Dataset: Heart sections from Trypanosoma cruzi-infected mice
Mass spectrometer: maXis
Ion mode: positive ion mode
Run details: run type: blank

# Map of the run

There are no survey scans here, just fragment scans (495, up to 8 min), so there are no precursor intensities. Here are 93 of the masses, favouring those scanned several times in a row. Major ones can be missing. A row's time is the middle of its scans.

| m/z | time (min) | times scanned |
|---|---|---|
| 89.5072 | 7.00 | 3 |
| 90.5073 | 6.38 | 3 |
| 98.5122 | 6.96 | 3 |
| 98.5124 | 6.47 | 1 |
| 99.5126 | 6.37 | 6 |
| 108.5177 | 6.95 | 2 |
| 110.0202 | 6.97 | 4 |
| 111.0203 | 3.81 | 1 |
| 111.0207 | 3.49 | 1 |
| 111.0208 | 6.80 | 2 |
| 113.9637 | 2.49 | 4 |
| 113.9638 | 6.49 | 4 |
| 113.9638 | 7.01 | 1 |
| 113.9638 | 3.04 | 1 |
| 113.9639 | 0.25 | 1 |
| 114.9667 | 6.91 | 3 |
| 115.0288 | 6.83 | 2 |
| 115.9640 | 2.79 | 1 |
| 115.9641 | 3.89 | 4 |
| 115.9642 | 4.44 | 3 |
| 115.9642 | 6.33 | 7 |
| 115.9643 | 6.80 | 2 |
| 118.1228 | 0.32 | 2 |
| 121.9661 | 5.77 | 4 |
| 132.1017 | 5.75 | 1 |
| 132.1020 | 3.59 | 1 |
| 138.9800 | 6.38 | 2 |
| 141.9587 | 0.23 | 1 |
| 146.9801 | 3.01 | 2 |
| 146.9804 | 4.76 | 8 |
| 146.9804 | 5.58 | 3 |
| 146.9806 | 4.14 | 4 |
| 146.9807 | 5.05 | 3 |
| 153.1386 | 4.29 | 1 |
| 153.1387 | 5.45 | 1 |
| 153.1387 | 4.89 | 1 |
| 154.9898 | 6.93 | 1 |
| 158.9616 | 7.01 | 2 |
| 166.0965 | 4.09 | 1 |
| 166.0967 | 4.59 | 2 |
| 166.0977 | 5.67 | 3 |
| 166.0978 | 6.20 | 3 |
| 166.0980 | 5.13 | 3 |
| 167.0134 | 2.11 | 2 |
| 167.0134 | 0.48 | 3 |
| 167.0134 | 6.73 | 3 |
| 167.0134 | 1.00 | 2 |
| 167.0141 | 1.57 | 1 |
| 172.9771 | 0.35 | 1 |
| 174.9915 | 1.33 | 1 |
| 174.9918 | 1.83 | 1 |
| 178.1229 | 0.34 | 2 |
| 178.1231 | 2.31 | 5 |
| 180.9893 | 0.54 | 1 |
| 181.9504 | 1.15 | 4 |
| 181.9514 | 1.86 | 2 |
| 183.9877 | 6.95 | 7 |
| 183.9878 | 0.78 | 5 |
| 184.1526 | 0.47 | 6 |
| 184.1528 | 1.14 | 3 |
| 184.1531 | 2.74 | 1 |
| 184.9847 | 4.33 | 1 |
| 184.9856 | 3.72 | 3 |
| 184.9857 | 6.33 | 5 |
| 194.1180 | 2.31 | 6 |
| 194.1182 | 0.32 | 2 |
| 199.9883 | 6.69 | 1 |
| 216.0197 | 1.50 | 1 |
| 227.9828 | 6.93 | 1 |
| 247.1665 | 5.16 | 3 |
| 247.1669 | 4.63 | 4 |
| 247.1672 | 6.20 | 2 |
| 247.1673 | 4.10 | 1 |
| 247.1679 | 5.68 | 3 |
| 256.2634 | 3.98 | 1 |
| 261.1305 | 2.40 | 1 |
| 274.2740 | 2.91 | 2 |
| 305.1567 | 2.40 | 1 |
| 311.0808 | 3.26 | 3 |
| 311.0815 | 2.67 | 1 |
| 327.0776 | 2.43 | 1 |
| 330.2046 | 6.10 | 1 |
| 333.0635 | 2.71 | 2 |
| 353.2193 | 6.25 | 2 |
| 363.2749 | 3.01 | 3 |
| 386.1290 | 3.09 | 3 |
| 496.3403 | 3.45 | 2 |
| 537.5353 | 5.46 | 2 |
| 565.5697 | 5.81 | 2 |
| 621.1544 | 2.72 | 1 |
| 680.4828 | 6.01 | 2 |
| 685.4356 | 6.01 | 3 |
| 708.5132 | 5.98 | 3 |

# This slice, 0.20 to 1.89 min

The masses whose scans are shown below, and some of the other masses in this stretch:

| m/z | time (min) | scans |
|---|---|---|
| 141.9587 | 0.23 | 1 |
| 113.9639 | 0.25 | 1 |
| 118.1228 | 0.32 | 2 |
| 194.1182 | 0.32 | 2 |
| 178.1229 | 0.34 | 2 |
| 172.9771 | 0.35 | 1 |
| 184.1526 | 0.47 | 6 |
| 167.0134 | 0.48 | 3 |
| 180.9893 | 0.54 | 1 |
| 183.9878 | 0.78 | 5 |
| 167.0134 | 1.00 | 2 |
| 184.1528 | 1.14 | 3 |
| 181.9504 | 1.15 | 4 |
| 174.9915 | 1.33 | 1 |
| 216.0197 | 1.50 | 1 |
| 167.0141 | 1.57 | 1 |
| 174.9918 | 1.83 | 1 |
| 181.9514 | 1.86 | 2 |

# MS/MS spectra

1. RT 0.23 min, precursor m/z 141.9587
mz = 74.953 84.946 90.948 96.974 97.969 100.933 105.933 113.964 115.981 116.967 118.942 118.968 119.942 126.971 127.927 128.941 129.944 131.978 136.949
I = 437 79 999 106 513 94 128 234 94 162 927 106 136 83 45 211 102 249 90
Reads as inorganic or metal-containing ion. A better scan would help confirm this. Estimated probability 0.78.

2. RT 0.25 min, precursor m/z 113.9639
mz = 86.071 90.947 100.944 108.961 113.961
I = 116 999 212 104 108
Reads as iron adduct ion (FeC2H4NO+). Estimated probability 0.96.

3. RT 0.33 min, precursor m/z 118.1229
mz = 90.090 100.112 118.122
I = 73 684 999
Ion C6H16NO+, likely [M+H]+ of C6H15NO; structure open. A better scan would help confirm this. Estimated probability 0.88.
Peak assignments: 118.122 C6H16NO+ (precursor); 100.112 C6H14N+; 90.090 C4H12NO+
Candidates for C6H15NO [M+H]+, with the chance of each: N,N-Diethylethanolamine, CCN(CC)CCO 0.33; 1-(dimethylamino)-2-methylpropan-1-ol, CC(C)C(O)N(C)C 0.03; none of these 0.64

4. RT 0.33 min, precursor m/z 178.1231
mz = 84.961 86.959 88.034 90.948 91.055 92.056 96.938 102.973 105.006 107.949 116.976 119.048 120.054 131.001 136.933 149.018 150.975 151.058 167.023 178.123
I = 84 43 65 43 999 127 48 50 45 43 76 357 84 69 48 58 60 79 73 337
Ion formula C11H16NO+; adduct and structure open. A better scan would help confirm this. Estimated probability 0.90.
Peak assignments: 178.123 C11H16NO+ (precursor); 119.048 C8H7O+; 91.055 C7H7+

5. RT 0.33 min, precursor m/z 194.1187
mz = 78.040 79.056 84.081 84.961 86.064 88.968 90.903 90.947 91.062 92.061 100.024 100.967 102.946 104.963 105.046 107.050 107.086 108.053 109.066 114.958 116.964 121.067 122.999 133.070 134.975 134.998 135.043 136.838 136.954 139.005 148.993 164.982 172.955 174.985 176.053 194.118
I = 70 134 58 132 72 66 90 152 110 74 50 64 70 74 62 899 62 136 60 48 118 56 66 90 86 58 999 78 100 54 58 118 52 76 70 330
Ion C11H16NO2+, likely [M+H]+ of C11H15NO2; structure open. Estimated probability 0.83.
Peak assignments: 194.118 C11H16NO2+ (precursor); 135.043 C8H7O2+; 109.066 C7H9O+; 107.086 C8H11+; 107.050 C7H7O+; 84.081 C5H10N+

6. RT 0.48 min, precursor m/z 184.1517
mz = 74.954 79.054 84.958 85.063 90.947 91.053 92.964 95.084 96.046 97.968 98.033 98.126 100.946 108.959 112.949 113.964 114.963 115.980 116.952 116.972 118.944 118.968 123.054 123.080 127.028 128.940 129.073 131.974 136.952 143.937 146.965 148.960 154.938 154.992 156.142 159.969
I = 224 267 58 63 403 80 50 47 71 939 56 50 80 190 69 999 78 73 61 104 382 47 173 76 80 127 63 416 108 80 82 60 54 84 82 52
Reads as inorganic or metal-containing ion. Estimated probability 0.80.

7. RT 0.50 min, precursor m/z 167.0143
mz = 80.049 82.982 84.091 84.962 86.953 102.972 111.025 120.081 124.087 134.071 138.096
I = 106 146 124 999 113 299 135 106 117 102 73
Reads as inorganic or metal-containing ion. A better scan would help confirm this. Estimated probability 0.58.

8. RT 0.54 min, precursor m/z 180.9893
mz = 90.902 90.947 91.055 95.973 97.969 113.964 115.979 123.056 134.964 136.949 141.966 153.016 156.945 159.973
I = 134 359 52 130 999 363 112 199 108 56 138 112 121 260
Reads as inorganic or metal-containing ion. A better scan would help confirm this. Estimated probability 0.64.

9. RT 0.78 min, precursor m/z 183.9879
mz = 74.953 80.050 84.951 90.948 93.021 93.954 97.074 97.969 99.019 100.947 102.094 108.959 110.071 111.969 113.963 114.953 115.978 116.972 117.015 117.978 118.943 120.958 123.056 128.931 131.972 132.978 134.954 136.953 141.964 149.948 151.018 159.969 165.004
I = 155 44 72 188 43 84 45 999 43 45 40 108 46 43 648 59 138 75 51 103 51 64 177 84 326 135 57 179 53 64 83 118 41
Reads as inorganic or metal-containing ion. A better scan would help confirm this. Estimated probability 0.78.

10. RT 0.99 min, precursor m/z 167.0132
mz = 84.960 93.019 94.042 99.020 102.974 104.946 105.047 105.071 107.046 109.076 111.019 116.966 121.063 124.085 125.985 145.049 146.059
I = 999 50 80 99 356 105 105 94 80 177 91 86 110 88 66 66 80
Reads as inorganic or metal-containing ion. A better scan would help confirm this. Estimated probability 0.78.

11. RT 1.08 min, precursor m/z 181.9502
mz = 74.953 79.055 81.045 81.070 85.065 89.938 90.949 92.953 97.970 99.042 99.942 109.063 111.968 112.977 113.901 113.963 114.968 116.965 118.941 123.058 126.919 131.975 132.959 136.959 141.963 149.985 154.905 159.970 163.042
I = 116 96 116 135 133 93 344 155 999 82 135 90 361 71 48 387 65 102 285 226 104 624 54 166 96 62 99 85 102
Reads as inorganic or metal-containing ion. A better scan would help confirm this. Estimated probability 0.78.

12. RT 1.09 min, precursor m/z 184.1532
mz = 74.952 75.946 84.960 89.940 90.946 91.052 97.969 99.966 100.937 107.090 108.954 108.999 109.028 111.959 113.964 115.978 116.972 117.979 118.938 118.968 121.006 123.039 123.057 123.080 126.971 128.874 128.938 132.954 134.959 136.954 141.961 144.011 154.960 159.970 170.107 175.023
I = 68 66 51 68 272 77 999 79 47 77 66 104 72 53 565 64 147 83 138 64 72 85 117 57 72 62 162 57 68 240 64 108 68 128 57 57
Reads as inorganic or metal-containing ion. A better scan would help confirm this. Estimated probability 0.78.

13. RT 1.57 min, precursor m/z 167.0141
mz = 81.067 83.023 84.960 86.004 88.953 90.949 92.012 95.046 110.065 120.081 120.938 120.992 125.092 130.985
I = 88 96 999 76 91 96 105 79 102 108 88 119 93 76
Reads as inorganic or metal-containing ion. A better scan would help confirm this. Estimated probability 0.71.

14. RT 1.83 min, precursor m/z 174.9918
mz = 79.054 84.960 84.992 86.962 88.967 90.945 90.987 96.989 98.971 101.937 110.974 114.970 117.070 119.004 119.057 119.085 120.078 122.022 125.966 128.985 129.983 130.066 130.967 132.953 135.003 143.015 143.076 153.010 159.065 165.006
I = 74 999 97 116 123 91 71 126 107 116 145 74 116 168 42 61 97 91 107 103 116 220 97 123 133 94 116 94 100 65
Reads as inorganic or metal-containing ion. A better scan would help confirm this. Estimated probability 0.77.

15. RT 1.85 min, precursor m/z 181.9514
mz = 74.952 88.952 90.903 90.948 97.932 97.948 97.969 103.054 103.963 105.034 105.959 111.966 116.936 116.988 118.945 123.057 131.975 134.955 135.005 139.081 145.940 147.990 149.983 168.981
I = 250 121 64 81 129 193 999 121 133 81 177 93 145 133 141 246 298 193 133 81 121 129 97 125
Reads as inorganic or metal-containing ion. A better scan would help confirm this. Estimated probability 0.78.

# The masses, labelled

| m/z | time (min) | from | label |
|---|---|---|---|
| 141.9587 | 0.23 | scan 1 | probably an inorganic or metal-containing ion |
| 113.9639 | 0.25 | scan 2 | probably an iron adduct ion |
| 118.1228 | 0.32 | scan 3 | probably C6H15NO [M+H]+ |
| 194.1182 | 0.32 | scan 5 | probably C11H15NO2 [M+H]+ |
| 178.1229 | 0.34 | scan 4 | probably C11H16NO+ |
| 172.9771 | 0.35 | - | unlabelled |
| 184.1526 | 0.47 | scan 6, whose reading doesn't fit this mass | unlabelled |
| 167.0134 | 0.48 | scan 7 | probably an inorganic or metal-containing ion |
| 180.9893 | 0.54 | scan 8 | probably an inorganic or metal-containing ion |
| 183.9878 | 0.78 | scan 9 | probably an inorganic or metal-containing ion |
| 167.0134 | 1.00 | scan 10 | probably an inorganic or metal-containing ion |
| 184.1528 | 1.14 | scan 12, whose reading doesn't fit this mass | unlabelled |
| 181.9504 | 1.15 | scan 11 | probably an inorganic or metal-containing ion |
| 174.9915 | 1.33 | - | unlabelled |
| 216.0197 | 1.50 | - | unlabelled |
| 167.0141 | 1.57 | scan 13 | probably an inorganic or metal-containing ion |
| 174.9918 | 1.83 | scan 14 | probably an inorganic or metal-containing ion |
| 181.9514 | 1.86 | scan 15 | probably an inorganic or metal-containing ion |